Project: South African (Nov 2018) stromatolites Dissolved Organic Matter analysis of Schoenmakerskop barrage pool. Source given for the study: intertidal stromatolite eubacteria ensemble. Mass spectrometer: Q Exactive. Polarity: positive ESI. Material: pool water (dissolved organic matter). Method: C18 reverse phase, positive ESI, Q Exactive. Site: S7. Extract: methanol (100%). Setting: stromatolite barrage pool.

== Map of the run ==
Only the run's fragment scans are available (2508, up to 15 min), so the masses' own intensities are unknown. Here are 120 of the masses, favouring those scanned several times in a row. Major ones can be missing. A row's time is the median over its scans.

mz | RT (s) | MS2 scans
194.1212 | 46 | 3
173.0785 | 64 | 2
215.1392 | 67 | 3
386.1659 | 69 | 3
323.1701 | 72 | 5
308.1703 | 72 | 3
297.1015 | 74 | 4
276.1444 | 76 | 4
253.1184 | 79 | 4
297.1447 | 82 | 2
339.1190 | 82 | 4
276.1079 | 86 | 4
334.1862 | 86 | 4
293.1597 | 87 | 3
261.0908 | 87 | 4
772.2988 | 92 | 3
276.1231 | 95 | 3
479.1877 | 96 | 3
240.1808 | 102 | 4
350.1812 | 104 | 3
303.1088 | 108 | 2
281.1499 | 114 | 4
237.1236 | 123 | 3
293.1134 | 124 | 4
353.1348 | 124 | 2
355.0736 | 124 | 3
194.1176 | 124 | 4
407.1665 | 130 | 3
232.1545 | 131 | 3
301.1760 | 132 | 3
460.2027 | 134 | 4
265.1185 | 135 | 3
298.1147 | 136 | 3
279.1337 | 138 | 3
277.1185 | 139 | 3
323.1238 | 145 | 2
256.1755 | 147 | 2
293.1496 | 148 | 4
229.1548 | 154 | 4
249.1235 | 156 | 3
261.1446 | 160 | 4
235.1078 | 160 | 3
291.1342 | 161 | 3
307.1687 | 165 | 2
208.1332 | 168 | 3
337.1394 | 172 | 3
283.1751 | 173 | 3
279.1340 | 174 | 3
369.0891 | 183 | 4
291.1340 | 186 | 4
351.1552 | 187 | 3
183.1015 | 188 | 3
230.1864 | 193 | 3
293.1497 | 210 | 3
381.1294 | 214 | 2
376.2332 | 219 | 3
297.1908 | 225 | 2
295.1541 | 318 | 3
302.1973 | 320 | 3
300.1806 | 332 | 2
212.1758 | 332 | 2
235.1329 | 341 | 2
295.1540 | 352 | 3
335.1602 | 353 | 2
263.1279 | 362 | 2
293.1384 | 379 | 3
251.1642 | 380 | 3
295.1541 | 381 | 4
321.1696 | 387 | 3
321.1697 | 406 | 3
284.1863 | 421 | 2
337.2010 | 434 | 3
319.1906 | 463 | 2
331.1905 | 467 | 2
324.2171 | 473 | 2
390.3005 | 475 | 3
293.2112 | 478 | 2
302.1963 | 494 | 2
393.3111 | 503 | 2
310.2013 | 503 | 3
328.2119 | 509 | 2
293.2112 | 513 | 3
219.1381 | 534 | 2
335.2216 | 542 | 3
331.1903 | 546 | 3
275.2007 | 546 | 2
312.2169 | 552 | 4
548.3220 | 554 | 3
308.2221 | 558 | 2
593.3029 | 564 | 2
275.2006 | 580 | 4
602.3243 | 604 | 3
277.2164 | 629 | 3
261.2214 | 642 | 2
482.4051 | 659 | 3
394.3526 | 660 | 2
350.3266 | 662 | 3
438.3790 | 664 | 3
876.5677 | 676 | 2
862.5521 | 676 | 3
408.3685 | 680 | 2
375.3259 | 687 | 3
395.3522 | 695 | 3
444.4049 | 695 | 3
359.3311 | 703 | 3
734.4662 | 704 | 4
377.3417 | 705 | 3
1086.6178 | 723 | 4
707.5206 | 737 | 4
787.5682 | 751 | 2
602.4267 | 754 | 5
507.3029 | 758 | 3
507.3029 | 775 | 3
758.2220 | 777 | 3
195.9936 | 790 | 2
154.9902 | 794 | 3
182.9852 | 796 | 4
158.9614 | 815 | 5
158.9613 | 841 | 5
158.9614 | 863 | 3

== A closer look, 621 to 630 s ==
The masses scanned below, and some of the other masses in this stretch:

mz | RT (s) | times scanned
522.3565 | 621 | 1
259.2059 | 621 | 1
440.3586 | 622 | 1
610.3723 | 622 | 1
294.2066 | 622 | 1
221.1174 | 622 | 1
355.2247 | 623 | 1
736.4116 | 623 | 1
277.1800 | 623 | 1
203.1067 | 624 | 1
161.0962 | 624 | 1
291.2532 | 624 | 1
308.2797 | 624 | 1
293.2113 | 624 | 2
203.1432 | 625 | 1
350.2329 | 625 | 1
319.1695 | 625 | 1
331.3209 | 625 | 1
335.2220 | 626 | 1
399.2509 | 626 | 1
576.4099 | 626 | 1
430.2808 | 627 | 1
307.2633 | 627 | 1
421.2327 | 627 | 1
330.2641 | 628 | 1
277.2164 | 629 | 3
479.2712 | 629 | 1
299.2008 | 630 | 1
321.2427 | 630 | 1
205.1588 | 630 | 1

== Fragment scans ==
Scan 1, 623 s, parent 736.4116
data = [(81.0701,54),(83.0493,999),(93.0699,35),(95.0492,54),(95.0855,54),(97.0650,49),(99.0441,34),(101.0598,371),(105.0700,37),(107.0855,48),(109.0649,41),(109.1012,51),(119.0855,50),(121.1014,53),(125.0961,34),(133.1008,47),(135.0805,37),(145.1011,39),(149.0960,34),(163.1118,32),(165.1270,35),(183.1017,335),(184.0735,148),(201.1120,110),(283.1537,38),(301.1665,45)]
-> Tentative formulas, best first: C35H62NO15+, score 0.75. Top candidate: [M+NH4]+ of C35H58O15. Under C35H62NO15+: assigned ions: 201.1120 C10H17O4+, 183.1017 C10H15O3+, 119.0855 C9H11+, 109.1012 C8H13+, 109.0649 C7H9O+, 107.0855 C8H11+, 101.0598 C5H9O2+, 97.0650 C6H9O+, 95.0855 C7H11+, 95.0492 C6H7O+, 83.0493 C5H7O+, 81.0701 C6H9+. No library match.

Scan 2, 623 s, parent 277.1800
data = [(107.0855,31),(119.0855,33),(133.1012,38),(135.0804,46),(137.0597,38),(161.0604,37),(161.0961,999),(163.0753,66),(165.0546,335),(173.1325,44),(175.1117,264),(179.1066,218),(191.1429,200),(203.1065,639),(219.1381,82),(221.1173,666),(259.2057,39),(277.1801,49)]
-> The ion is C17H25O3+. Estimated probability 1.00.
Chance of each structure for C17H24O3 [M+H]+:
CC(C)(C)C1=CC(=CC(=O)CO)C=C(C(C)(C)C)C1=O, p=10%
none of these, p=90%
Fragment ions:
161.0961 C11H13O+
163.0753 C10H11O2+
165.0546 C9H9O3+
173.1325 C13H17+
175.1117 C12H15O+
179.1066 C11H15O2+
191.1429 C13H19O+
203.1065 C13H15O2+
219.1381 C14H19O2+
221.1173 C13H17O3+
277.1801 precursor

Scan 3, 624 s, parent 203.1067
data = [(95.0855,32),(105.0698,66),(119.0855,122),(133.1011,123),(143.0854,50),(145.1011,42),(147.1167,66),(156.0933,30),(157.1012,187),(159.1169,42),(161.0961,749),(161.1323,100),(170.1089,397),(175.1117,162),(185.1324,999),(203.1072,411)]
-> The ion is C13H15O2+.

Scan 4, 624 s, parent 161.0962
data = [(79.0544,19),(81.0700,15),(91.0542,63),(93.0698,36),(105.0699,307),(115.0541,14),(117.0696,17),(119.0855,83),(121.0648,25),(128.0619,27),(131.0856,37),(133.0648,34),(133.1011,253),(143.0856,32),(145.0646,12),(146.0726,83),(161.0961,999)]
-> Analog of 4-Phenyl-3-buten-2-one (CC(=O)C=Cc1ccccc1); mass difference +14.0157, +CH2. Likely C11H12O, observed as [M+H]+. Most simply one more CH2 (methylated form or homolog), position undetermined. Treat the relationship as a lead only.
Fragment ions:
79.0544 C6H7+
91.0542 C7H7+
93.0698 C7H9+
105.0699 C8H9+
115.0541 C9H7+
117.0696 C9H9+
119.0855 C9H11+
121.0648 C8H9O+
131.0856 C10H11+
143.0856 C11H11+
145.0646 C10H9O+
146.0726 C10H10O+•
161.0961 precursor

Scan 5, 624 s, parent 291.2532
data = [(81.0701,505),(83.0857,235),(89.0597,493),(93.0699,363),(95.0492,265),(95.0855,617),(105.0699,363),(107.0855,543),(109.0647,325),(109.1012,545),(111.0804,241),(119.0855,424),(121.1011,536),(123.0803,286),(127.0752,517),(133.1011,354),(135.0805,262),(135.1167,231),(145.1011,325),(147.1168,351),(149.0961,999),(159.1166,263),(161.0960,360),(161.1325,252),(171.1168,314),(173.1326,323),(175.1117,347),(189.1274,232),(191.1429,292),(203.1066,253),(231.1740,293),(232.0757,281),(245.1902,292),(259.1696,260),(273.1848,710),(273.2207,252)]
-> Ion C16H35O4+, likely [M+H]+ of C16H34O4; structure open. This scan alone may not settle the call. Estimated probability 0.80.
Chance of each structure for C16H34O4 [M+H]+:
2-[2-(2-decoxyethoxy)ethoxy]ethanol, CCCCCCCCCCOCCOCCOCCO, p=31%
2-[2-[2-(3-methylnonoxy)ethoxy]ethoxy]ethanol, CCCCCCC(C)CCOCCOCCOCCO, p=3%
2-[2-[2-(7-methylnonoxy)ethoxy]ethoxy]ethanol, CCC(C)CCCCCCOCCOCCOCCO, p=3%
none of these, p=63%
Fragment ions:
81.0701 C6H9+
83.0857 C6H11+
93.0699 C7H9+
95.0492 C6H7O+
95.0855 C7H11+
105.0699 C8H9+
107.0855 C8H11+
109.0647 C7H9O+
109.1012 C8H13+
111.0804 C7H11O+
119.0855 C9H11+
127.0752 C7H11O2+
135.1167 C10H15+
147.1168 C11H15+

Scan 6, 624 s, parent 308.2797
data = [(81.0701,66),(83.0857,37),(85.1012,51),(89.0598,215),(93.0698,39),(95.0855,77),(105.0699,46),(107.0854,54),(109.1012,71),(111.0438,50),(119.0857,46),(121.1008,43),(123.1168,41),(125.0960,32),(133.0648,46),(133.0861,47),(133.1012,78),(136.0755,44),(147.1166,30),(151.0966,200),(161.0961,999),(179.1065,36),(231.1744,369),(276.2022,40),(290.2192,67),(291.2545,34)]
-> Comes out with scan 5, and the two masses fit one molecule, C16H34O4, as [M+H]+ there and [M+NH4]+ here. That would make the ion C16H38NO4+.

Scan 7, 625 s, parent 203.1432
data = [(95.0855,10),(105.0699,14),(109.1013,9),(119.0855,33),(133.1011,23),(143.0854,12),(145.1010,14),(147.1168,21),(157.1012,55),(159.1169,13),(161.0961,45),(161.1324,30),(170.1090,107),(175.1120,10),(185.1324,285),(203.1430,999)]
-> The ion is C14H19O+. Estimated probability 1.00.
Fragment ions:
105.0699 C8H9+
119.0855 C9H11+
143.0854 C11H11+
147.1168 C11H15+
157.1012 C12H13+
159.1169 C12H15+
161.0961 C11H13O+
161.1324 C12H17+
170.1090 C13H14+•
185.1324 C14H17+
203.1430 precursor

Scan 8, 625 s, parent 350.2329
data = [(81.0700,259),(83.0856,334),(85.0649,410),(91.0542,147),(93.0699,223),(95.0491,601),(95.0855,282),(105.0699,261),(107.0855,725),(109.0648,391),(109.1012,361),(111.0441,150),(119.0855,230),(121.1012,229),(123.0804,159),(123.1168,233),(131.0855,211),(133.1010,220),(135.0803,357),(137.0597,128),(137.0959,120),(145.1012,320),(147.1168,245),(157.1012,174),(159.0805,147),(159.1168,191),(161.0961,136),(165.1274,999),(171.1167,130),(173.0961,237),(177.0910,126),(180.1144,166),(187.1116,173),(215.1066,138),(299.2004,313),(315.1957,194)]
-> The ion is C20H32NO4+. Estimated probability 1.00.
Fragment ions:
81.0700 C6H9+
83.0856 C6H11+
85.0649 C5H9O+
91.0542 C7H7+
93.0699 C7H9+
95.0491 C6H7O+
95.0855 C7H11+
105.0699 C8H9+
107.0855 C8H11+
109.0648 C7H9O+
109.1012 C8H13+
111.0441 C6H7O2+
119.0855 C9H11+
123.1168 C9H15+
131.0855 C10H11+
137.0597 C8H9O2+
137.0959 C9H13O+
147.1168 C11H15+
157.1012 C12H13+
159.0805 C11H11O+
159.1168 C12H15+
161.0961 C11H13O+
165.1274 C11H17O+
171.1167 C13H15+
173.0961 C12H13O+
177.0910 C11H13O2+
180.1144 C11H16O2+•
187.1116 C13H15O+
315.1957 C20H27O3+

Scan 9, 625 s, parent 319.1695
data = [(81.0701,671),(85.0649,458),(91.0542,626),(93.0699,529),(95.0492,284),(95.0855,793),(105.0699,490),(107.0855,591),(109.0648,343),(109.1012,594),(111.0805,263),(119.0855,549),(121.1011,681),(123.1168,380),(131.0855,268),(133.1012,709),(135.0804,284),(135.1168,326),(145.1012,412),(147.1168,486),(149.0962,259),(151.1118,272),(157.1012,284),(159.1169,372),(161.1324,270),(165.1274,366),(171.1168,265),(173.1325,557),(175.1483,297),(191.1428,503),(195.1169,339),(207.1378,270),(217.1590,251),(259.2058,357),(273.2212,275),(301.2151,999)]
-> Small ions: 173.1325 C13H17+, 171.1168 C13H15+, 165.1274 C11H17O+, 161.1324 C12H17+, 159.1169 C12H15+, 157.1012 C12H13+, 151.1118 C10H15O+, 149.0962 C10H13O+, 147.1168 C11H15+, 135.1168 C10H15+, 131.0855 C10H11+, 123.1168 C9H15+, 119.0855 C9H11+, 111.0805 C7H11O+, 109.1012 C8H13+, 109.0648 C7H9O+, 107.0855 C8H11+, 105.0699 C8H9+, 95.0855 C7H11+, 95.0492 C6H7O+, 93.0699 C7H9+, 91.0542 C7H7+, 85.0649 C5H9O+, 81.0701 C6H9+. Often a marker: 91.0542 (benzyl or tropylium); isomers are possible. Formula: undetermined. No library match.

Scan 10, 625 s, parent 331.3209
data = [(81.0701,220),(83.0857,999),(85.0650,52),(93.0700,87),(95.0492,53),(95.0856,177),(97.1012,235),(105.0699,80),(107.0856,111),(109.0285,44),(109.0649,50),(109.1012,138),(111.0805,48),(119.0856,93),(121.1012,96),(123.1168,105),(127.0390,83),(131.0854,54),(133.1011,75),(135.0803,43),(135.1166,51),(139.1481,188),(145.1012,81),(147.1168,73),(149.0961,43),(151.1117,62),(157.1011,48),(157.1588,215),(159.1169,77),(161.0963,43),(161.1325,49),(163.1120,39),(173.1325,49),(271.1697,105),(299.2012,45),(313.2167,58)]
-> Best ion formula, uncertain: C20H43O3+. Estimated probability 0.69.
Chance of each structure for C20H42O3 [M+H]+:
Phytantriol, CC(C)CCCC(C)CCCC(C)CCCC(C)(O)C(O)CO, p=46%
none of these, p=54%
Fragment ions:
81.0701 C6H9+
83.0857 C6H11+
85.0650 C5H9O+
93.0700 C7H9+
95.0856 C7H11+
97.1012 C7H13+
107.0856 C8H11+
109.1012 C8H13+
111.0805 C7H11O+
123.1168 C9H15+
135.1166 C10H15+
139.1481 C10H19+
157.1588 C10H21O+

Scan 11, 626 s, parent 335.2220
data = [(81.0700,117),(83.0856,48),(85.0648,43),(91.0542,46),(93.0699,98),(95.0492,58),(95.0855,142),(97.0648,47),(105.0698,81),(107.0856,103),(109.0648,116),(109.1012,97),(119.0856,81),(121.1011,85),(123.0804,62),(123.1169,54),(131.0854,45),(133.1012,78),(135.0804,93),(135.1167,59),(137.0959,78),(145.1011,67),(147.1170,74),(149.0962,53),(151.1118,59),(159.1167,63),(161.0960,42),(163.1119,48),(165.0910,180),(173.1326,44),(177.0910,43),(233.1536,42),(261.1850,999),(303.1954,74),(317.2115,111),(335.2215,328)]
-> The ion is C20H31O4+. Estimated probability 1.00.
Fragment ions:
81.0700 C6H9+
83.0856 C6H11+
85.0648 C5H9O+
91.0542 C7H7+
93.0699 C7H9+
95.0492 C6H7O+
95.0855 C7H11+
97.0648 C6H9O+
105.0698 C8H9+
107.0856 C8H11+
109.0648 C7H9O+
109.1012 C8H13+
119.0856 C9H11+
123.1169 C9H15+
131.0854 C10H11+
135.1167 C10H15+
137.0959 C9H13O+
147.1170 C11H15+
149.0962 C10H13O+
151.1118 C10H15O+
159.1167 C12H15+
161.0960 C11H13O+
163.1119 C11H15O+
165.0910 C10H13O2+
173.1326 C13H17+
177.0910 C11H13O2+
233.1536 C15H21O2+
261.1850 C17H25O2+
303.1954 C19H27O3+
317.2115 C20H29O3+
335.2215 precursor

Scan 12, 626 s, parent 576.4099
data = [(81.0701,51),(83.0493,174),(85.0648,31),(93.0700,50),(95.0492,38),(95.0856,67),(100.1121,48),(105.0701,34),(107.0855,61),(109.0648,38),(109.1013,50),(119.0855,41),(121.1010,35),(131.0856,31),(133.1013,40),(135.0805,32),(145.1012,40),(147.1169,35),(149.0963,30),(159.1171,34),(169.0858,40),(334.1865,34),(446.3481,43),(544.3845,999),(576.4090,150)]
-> Mass differences fit CH4O to 544.3845. Tentative formulas, best first: C30H58NO9+, score 0.71. Under C30H58NO9+: peaks explained: 544.3845 C29H54NO8+, 446.3481 C24H48NO6+, 169.0858 C9H13O3+, 119.0855 C9H11+, 109.1013 C8H13+, 107.0855 C8H11+, 95.0856 C7H11+, 93.0700 C7H9+, 83.0493 C5H7O+, 81.0701 C6H9+. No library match.

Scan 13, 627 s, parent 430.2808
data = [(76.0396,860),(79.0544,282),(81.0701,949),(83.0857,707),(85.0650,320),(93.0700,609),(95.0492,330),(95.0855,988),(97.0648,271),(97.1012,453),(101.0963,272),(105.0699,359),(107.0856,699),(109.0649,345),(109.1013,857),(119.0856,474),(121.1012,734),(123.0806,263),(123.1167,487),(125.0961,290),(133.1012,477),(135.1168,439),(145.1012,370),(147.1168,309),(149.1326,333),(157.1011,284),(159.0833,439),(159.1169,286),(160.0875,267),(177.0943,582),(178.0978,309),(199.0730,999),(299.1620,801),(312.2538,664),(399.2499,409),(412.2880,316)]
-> Small ions: 159.1169 C12H15+, 157.1011 C12H13+, 149.1326 C11H17+, 147.1168 C11H15+, 135.1168 C10H15+, 125.0961 C8H13O+, 123.1167 C9H15+, 119.0856 C9H11+, 109.1013 C8H13+, 109.0649 C7H9O+, 107.0856 C8H11+, 105.0699 C8H9+, 101.0963 C6H13O+, 97.1012 C7H13+, 97.0648 C6H9O+, 95.0855 C7H11+, 95.0492 C6H7O+, 93.0700 C7H9+, 85.0650 C5H9O+, 83.0857 C6H11+, 81.0701 C6H9+, 79.0544 C6H7+, 76.0396 C2H6NO2+. Formula: undetermined. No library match.

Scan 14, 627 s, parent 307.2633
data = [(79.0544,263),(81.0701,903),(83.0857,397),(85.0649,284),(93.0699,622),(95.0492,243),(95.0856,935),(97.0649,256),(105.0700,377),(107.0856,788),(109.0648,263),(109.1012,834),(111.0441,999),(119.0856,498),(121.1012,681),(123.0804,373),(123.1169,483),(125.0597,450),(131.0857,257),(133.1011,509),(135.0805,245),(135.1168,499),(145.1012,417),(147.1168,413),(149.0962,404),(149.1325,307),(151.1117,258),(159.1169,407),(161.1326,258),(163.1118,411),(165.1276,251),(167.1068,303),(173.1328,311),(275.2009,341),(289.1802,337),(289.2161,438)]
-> Ion C20H35O2+, likely [M+H]+ of C20H34O2; structure open. Estimated probability 0.83.
Fragment ions:
79.0544 C6H7+
81.0701 C6H9+
83.0857 C6H11+
85.0649 C5H9O+
93.0699 C7H9+
95.0492 C6H7O+
95.0856 C7H11+
97.0649 C6H9O+
105.0700 C8H9+
107.0856 C8H11+
109.0648 C7H9O+
109.1012 C8H13+
111.0441 C6H7O2+
119.0856 C9H11+
123.1169 C9H15+
125.0597 C7H9O2+
131.0857 C10H11+
135.1168 C10H15+
147.1168 C11H15+
149.0962 C10H13O+
149.1325 C11H17+
151.1117 C10H15O+
159.1169 C12H15+
161.1326 C12H17+
163.1118 C11H15O+
165.1276 C11H17O+
167.1068 C10H15O2+

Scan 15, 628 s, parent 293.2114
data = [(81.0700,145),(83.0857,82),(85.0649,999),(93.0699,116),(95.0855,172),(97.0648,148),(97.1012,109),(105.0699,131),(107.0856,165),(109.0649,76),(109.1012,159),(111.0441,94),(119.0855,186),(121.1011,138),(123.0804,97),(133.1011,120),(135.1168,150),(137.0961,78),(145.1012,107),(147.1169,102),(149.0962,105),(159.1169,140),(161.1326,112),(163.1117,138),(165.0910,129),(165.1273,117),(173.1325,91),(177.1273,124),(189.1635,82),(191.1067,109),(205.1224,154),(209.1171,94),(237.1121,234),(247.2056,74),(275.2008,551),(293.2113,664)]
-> The ion is C18H29O3+. Estimated probability 1.00.
Fragment ions:
81.0700 C6H9+
83.0857 C6H11+
85.0649 C5H9O+
93.0699 C7H9+
95.0855 C7H11+
97.0648 C6H9O+
97.1012 C7H13+
105.0699 C8H9+
107.0856 C8H11+
109.0649 C7H9O+
109.1012 C8H13+
111.0441 C6H7O2+
119.0855 C9H11+
135.1168 C10H15+
137.0961 C9H13O+
147.1169 C11H15+
149.0962 C10H13O+
159.1169 C12H15+
161.1326 C12H17+
163.1117 C11H15O+
165.0910 C10H13O2+
165.1273 C11H17O+
173.1325 C13H17+
177.1273 C12H17O+
189.1635 C14H21+
191.1067 C12H15O2+
205.1224 C13H17O2+
209.1171 C12H17O3+
247.2056 C17H27O+
275.2008 C18H27O2+
293.2113 precursor

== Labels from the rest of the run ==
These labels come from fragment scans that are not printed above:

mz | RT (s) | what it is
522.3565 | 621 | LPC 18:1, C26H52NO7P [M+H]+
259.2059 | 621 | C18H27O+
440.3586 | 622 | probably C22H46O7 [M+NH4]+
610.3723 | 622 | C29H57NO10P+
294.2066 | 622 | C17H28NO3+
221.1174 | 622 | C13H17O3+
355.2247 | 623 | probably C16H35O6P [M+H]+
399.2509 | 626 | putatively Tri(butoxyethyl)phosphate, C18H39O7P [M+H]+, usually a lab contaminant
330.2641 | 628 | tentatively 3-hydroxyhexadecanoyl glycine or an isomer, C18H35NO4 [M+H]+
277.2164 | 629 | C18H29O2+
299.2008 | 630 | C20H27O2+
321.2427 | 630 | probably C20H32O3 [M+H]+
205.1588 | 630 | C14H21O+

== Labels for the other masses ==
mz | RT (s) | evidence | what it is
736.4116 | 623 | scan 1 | unknown
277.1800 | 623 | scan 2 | C17H25O3+
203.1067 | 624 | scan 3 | probably C13H15O2+
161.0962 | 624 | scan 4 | probably C11H12O [M+H]+
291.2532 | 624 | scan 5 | probably C16H34O4 [M+H]+
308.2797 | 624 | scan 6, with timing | probably [M+NH4]+ of the molecule that gives 291.2532 (C16H34O4)
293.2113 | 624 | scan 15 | C18H29O3+
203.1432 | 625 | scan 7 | C14H19O+
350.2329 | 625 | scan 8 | C20H32NO4+
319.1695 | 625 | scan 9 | unknown
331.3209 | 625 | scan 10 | tentatively C20H43O3+
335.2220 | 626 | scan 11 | C20H31O4+
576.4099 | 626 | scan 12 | unknown
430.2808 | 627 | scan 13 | unknown
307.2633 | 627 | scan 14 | probably C20H34O2 [M+H]+
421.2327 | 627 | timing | probably [M+Na]+ of the molecule that gives 399.2509 (putatively Tri(butoxyethyl)phosphate), usually a lab contaminant
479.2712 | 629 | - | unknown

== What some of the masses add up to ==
- At 624 s, 2 masses probably come from one molecule, C16H34O4: 291.2532 [M+H]+ and 308.2797 [M+NH4]+.
- At 626 s, 2 masses probably come from one molecule, putatively Tri(butoxyethyl)phosphate (C18H39O7P), usually a lab contaminant: 399.2509 [M+H]+ and 421.2327 [M+Na]+.